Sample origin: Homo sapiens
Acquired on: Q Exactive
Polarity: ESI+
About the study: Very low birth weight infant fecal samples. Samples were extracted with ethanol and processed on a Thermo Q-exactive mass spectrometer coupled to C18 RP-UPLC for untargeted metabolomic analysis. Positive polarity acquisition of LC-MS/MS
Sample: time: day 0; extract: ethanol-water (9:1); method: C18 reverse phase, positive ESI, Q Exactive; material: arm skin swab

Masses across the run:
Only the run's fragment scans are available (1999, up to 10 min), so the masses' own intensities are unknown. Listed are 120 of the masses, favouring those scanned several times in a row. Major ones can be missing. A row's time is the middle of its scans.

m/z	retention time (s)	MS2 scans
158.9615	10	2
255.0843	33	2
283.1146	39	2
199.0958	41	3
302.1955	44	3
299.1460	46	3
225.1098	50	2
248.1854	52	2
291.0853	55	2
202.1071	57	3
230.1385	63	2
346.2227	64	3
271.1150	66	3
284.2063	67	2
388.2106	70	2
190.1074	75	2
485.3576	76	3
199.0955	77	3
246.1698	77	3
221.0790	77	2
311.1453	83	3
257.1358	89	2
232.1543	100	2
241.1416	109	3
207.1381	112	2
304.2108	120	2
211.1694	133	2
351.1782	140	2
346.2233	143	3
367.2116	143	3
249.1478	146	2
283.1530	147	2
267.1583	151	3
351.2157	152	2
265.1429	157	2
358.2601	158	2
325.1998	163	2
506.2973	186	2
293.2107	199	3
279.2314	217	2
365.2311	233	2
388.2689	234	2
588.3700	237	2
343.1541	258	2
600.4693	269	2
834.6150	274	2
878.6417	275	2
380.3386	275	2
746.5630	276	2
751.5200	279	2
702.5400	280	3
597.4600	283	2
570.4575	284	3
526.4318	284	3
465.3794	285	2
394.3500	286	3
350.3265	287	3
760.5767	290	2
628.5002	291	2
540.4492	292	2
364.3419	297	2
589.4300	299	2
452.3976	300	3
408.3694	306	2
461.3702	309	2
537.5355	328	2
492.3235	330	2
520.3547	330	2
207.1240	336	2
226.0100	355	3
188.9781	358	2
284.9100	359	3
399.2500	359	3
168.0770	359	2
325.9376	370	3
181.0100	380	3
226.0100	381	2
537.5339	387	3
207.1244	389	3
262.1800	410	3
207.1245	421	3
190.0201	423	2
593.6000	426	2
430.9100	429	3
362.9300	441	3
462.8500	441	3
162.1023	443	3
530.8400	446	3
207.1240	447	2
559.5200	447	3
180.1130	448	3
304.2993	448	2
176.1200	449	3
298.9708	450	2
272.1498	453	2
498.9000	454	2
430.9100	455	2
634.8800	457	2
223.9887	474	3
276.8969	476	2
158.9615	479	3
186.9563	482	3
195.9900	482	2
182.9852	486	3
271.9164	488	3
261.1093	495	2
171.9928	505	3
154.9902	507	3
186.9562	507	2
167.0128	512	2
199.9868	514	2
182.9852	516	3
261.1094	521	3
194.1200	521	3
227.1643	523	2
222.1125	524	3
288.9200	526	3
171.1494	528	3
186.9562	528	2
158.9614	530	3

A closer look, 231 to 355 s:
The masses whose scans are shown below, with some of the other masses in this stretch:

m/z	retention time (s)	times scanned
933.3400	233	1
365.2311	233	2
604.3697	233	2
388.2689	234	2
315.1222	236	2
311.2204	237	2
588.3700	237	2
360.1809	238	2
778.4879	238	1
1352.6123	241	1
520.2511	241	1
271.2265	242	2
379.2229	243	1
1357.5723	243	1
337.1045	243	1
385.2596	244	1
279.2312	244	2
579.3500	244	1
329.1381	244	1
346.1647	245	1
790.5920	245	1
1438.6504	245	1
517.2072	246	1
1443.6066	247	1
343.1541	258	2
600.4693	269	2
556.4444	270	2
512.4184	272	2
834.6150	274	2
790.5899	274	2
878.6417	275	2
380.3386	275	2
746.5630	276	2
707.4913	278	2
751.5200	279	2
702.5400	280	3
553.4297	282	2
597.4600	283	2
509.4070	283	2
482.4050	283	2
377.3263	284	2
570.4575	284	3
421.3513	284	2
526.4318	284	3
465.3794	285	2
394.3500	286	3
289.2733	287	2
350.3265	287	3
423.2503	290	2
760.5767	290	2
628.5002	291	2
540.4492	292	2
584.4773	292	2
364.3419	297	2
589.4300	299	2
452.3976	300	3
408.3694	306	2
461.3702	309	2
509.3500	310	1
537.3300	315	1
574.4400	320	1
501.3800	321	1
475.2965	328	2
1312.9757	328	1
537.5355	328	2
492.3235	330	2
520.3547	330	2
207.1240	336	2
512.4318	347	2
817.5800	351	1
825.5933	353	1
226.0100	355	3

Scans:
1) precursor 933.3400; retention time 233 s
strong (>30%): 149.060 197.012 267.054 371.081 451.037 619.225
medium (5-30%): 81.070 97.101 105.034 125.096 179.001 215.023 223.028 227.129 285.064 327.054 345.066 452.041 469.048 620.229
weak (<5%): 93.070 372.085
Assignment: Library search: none. No confident formula. By mass alone: 97.101 C7H13+, 81.070 C6H9+.

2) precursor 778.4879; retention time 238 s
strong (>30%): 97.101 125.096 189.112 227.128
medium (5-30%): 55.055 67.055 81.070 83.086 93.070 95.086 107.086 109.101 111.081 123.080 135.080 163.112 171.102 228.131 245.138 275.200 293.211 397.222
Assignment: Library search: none. No confident formula. By mass alone: 109.101 C8H13+, 107.086 C8H11+, 97.101 C7H13+, 83.086 C6H11+, 81.070 C6H9+.

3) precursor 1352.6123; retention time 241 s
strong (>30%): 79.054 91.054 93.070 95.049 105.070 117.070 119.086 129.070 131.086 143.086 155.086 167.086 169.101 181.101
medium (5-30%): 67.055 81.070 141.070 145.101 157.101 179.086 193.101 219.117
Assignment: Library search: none. No confident formula. By mass alone: 131.086 C10H11+, 129.070 C10H9+, 117.070 C9H9+, 95.049 C6H7O+, 91.054 C7H7+.

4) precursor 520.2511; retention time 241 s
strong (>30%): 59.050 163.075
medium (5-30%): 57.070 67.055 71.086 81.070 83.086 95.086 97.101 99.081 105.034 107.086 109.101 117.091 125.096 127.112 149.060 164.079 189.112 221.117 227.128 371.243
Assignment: Best ion formula, uncertain: C27H38NO9+. This scan alone may not settle the call.

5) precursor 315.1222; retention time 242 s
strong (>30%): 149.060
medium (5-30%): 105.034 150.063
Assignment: [M+H]+ of C18H18O5, probably Diethylene glycol dibenzoate, O=C(OCCOCCOC(=O)c1ccccc1)c1ccccc1.
Chance of each structure for C18H18O5 [M+H]+:
- Diethylene glycol dibenzoate, O=C(OCCOCCOC(=O)c1ccccc1)c1ccccc1: 0.84
- other: 0.16

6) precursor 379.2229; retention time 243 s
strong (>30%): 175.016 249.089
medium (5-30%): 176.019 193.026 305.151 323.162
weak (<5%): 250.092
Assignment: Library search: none. Formula candidates: C18H36O6P+ 0.17.

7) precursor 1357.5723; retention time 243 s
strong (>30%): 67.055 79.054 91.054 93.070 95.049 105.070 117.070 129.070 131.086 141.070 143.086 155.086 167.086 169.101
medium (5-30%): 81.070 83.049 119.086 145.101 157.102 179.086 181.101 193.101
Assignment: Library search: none. No confident formula. By mass alone: 131.086 C10H11+, 129.070 C10H9+, 117.070 C9H9+, 105.070 C8H9+, 91.054 C7H7+.

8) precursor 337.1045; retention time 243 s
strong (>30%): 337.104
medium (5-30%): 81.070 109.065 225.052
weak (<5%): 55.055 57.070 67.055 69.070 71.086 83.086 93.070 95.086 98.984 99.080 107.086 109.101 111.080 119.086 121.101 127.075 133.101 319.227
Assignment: C18H18NaO5+; most likely C18H18O5 as [M+Na]+. No structure assigned. This scan alone may not settle the call.

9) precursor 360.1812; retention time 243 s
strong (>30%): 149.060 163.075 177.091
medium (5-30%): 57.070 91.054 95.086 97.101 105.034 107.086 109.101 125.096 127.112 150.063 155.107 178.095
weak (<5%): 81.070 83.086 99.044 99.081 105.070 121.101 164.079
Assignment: C20H26NO5+; most likely C20H22O5 as [M+NH4]+. No structure assigned.
Chance of each structure for C20H22O5 [M+NH4]+:
- Di(propylene glycol) dibenzoate, CC(COCC(C)OC(=O)c1ccccc1)OC(=O)c1ccccc1: 0.05
- O=C(CCc1ccccc1)OCCOCCOC(=O)c1ccccc1 (in silico): 0.05
- other: 0.90

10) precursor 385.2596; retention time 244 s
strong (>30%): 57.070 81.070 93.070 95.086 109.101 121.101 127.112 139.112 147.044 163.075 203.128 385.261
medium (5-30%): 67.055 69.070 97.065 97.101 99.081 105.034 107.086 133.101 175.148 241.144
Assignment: Best ion formula, uncertain: C21H37O6+.

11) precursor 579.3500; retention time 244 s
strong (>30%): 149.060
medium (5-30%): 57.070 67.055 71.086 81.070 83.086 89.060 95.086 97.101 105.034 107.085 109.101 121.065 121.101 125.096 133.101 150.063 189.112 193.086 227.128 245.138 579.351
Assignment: Best ion formula, uncertain: C30H52NaO9+. This ion alone may not settle the call.

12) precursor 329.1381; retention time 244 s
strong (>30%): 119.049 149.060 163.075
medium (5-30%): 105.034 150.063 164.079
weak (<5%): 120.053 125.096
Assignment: Tentatively 2-(2-benzoyloxyethoxy)ethyl 4-methylbenzoate, Cc1ccc(C(=O)OCCOCCOC(=O)c2ccccc2)cc1 (C19H20O5, [M+H]+). Class: Benzene and substituted derivatives.
Chance of each structure for C19H20O5 [M+H]+:
- 2-(2-benzoyloxyethoxy)ethyl 4-methylbenzoate, Cc1ccc(C(=O)OCCOCCOC(=O)c2ccccc2)cc1: 0.62
- other: 0.38

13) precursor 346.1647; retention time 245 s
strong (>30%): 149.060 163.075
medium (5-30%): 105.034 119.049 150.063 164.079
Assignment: Comes out with scan 12, and together they fit one molecule, C19H20O5, as [M+H]+ there and [M+NH4]+ here. Tentatively 2-(2-benzoyloxyethoxy)ethyl 4-methylbenzoate, Cc1ccc(C(=O)OCCOCCOC(=O)c2ccccc2)cc1 or a related isomer (C19H20O5, [M+NH4]+).
Chance of each structure for C19H20O5 [M+NH4]+:
- 2-(2-benzoyloxyethoxy)ethyl 4-methylbenzoate, Cc1ccc(C(=O)OCCOCCOC(=O)c2ccccc2)cc1: 0.39
- Cc1cccc(C(=O)OCCOCCOC(=O)c2ccccc2)c1 (in silico): 0.04
- other: 0.57

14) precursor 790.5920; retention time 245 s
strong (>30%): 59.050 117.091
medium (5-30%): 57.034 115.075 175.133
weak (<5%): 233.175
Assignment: [M+NH4]+ of C39H80O14, probably CC(O)COC(C)COC(C)COC(C)COC(C)COC(C)COC(C)COC(C)COC(C)COC(C)COC(C)COC(C)COC(C)CO.
Chance of each structure for C39H80O14 [M+NH4]+:
- CC(O)COC(C)COC(C)COC(C)COC(C)COC(C)COC(C)COC(C)COC(C)COC(C)COC(C)COC(C)COC(C)CO: 0.77
- other: 0.23

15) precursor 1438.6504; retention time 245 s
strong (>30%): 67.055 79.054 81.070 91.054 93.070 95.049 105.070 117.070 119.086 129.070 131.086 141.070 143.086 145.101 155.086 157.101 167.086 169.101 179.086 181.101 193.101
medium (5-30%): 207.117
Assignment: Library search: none. No confident formula. By mass alone: 131.086 C10H11+, 129.070 C10H9+, 117.070 C9H9+, 95.049 C6H7O+, 91.054 C7H7+.

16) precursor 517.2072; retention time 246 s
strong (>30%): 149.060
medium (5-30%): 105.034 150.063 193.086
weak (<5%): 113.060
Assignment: Best ion formula, uncertain: C27H33O10+. Class: Benzene and substituted derivatives.
Chance of each structure for C27H32O10 [M+H]+:
- O=C(CCCC(=O)OCCOCCOC(=O)c1ccccc1)OCCOCCOC(=O)c1ccccc1 (in silico): 0.15
- CC(C)(C(=O)OCCOCCOC(=O)c1ccccc1)C(=O)OCCOCCOC(=O)c1ccccc1 (in silico): 0.03
- other: 0.82

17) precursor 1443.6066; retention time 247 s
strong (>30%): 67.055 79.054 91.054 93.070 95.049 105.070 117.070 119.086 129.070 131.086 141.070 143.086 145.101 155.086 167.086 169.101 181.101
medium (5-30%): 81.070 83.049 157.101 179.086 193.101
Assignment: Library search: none. No confident formula. By mass alone: 131.086 C10H11+, 129.070 C10H9+, 117.070 C9H9+, 95.049 C6H7O+, 91.054 C7H7+.

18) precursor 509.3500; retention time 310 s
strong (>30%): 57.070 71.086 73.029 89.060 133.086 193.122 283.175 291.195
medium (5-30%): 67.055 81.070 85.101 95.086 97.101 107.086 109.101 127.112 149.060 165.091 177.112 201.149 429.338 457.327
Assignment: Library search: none. Formula candidates: C29H49O7+ 0.23. By mass alone: 133.086 C6H13O3+, 89.060 C4H9O2+, 73.029 C3H5O2+, 71.086 C5H11+, 57.070 C4H9+.

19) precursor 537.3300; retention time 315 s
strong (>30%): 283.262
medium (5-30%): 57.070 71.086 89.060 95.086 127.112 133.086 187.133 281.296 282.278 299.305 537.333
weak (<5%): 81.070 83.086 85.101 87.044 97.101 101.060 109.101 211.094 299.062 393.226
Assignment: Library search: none. No confident formula. By mass alone: 133.086 C6H13O3+, 95.086 C7H11+, 89.060 C4H9O2+, 71.086 C5H11+, 57.070 C4H9+.

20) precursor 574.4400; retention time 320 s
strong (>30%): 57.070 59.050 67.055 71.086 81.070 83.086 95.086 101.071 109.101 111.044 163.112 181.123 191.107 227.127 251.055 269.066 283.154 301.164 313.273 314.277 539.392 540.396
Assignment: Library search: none. No confident formula. By mass alone: 101.071 C4H9N2O+, 95.086 C7H11+, 81.070 C6H9+, 71.086 C5H11+, 57.070 C4H9+.

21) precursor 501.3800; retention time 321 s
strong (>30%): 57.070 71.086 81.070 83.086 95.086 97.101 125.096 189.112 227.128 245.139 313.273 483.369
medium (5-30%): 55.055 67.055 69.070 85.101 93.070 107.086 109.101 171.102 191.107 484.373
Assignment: Best ion formula, uncertain: C28H53O7+.

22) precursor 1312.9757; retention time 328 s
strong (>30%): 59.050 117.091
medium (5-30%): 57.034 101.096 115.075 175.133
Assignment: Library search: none. No confident formula. By mass alone: 59.050 C3H7O+, 57.034 C3H5O+.

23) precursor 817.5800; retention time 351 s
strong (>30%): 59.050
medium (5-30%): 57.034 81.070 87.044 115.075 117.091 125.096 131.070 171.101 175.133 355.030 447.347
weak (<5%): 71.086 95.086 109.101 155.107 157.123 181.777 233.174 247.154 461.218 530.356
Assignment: Best ion formula, uncertain: C48H81O10+.

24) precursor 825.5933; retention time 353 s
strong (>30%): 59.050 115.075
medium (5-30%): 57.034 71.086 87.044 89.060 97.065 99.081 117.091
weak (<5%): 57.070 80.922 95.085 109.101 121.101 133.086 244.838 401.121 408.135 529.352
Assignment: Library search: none. No confident formula. By mass alone: 117.091 C6H13O2+, 97.065 C6H9O+, 87.044 C4H7O2+, 59.050 C3H7O+, 57.034 C3H5O+.

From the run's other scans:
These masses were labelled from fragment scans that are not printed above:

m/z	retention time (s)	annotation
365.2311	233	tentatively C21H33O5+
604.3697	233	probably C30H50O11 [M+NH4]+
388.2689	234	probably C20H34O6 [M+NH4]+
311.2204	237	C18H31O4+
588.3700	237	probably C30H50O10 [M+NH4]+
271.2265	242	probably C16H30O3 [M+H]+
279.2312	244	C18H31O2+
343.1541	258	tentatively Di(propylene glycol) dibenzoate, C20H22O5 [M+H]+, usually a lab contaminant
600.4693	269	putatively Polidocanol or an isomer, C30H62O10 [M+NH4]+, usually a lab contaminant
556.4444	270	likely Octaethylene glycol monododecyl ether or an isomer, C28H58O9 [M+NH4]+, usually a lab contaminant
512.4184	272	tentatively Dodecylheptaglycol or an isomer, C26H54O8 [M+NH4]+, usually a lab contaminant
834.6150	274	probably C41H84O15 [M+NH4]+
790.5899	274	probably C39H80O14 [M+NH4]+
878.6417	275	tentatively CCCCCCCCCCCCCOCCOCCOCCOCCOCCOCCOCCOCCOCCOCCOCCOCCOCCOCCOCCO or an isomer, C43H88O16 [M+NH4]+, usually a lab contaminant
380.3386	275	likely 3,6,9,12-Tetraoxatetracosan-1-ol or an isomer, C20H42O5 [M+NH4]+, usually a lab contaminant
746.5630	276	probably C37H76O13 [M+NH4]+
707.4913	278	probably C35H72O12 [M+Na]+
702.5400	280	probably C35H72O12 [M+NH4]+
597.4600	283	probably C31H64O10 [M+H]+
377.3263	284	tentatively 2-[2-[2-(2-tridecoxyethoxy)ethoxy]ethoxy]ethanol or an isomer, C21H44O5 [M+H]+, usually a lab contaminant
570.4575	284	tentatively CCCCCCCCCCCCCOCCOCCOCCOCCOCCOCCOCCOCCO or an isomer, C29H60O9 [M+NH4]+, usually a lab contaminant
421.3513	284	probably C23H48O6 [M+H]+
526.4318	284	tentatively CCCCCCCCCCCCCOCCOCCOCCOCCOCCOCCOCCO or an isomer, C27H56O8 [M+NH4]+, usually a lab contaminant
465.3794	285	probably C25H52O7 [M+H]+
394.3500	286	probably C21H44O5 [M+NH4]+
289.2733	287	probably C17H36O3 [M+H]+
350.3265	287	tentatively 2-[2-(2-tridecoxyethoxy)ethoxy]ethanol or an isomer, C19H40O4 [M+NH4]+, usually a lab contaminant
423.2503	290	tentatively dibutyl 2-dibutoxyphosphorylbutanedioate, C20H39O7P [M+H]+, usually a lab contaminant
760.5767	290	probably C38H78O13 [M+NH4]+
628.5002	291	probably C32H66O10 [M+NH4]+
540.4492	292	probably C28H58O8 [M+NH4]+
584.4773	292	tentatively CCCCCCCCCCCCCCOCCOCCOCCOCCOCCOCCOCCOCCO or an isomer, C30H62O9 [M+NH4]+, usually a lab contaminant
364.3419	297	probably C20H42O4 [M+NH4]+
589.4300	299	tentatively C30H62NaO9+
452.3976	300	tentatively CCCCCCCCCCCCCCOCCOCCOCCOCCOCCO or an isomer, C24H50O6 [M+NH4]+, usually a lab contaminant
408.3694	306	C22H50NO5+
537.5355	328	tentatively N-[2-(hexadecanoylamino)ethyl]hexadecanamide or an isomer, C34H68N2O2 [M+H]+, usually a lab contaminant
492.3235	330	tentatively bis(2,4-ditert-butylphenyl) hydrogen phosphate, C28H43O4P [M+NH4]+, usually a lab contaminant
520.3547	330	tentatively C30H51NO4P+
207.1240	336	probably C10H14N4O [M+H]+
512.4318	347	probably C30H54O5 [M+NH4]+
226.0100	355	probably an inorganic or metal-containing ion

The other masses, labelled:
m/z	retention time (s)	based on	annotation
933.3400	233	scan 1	no label
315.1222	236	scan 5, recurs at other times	likely Diethylene glycol dibenzoate, C18H18O5 [M+H]+, usually a lab contaminant (perhaps background, or a peak's tail)
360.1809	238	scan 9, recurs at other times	probably C20H22O5 [M+NH4]+ (perhaps background, or a peak's tail)
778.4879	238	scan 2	no label
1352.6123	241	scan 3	no label
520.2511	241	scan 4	tentatively C27H38NO9+
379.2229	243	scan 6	no label
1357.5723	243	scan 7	no label
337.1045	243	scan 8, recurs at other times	probably C18H18O5 [M+Na]+ (perhaps background, or a peak's tail)
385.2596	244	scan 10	tentatively C21H37O6+
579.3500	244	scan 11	tentatively C30H52NaO9+
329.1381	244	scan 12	tentatively 2-(2-benzoyloxyethoxy)ethyl 4-methylbenzoate, C19H20O5 [M+H]+, usually a lab contaminant
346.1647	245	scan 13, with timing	probably [M+NH4]+ of the molecule that gives 329.1381 (tentatively 2-(2-benzoyloxyethoxy)ethyl 4-methylbenzoate), usually a lab contaminant
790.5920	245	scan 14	likely CC(O)COC(C)COC(C)COC(C)COC(C)COC(C)COC(C)COC(C)COC(C)COC(C)COC(C)COC(C)COC(C)CO, C39H80O14 [M+NH4]+, usually a lab contaminant
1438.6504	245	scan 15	no label
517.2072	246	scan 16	tentatively C27H33O10+
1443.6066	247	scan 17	no label
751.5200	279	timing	probably [M+Na]+ of the molecule that gives 746.5630 (C37H76O13)
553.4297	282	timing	probably [M+H]+ of the molecule that gives 570.4575 (tentatively CCCCCCCCCCCCCOCCOCCOCCOCCOCCOCCOCCOCCO or an isomer), usually a lab contaminant
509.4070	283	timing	probably [M+H]+ of the molecule that gives 526.4318 (tentatively CCCCCCCCCCCCCOCCOCCOCCOCCOCCOCCOCCO or an isomer), usually a lab contaminant
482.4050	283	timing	probably [M+NH4]+ of the molecule that gives 465.3794 (C25H52O7)
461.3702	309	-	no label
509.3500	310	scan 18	no label
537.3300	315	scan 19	no label
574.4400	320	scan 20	no label
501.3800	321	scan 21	tentatively C28H53O7+
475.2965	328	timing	probably [M+H]+ of the molecule that gives 492.3235 (C28H43O4P), usually a lab contaminant
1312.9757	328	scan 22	no label
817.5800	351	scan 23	tentatively C48H81O10+
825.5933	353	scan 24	no label

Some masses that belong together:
- At 244 s, 2 masses probably come from one molecule, tentatively 2-(2-benzoyloxyethoxy)ethyl 4-methylbenzoate (C19H20O5), usually a lab contaminant: 329.1381 [M+H]+ and 346.1647 [M+NH4]+.
- At 276 s, 2 masses probably come from one molecule, C37H76O13: 746.5630 [M+NH4]+ and 751.5200 [M+Na]+.
- At 284 s, 2 masses probably come from one molecule, tentatively CCCCCCCCCCCCCOCCOCCOCCOCCOCCOCCOCCOCCO or an isomer (C29H60O9), usually a lab contaminant: 570.4575 [M+NH4]+ and 553.4297 [M+H]+.
- At 284 s, 2 masses probably come from one molecule, tentatively CCCCCCCCCCCCCOCCOCCOCCOCCOCCOCCOCCO or an isomer (C27H56O8), usually a lab contaminant: 526.4318 [M+NH4]+ and 509.4070 [M+H]+.
- At 285 s, 2 masses probably come from one molecule, C25H52O7: 465.3794 [M+H]+ and 482.4050 [M+NH4]+.
- At 330 s, 2 masses probably come from one molecule, tentatively bis(2,4-ditert-butylphenyl) hydrogen phosphate (C28H43O4P), usually a lab contaminant: 492.3235 [M+NH4]+ and 475.2965 [M+H]+.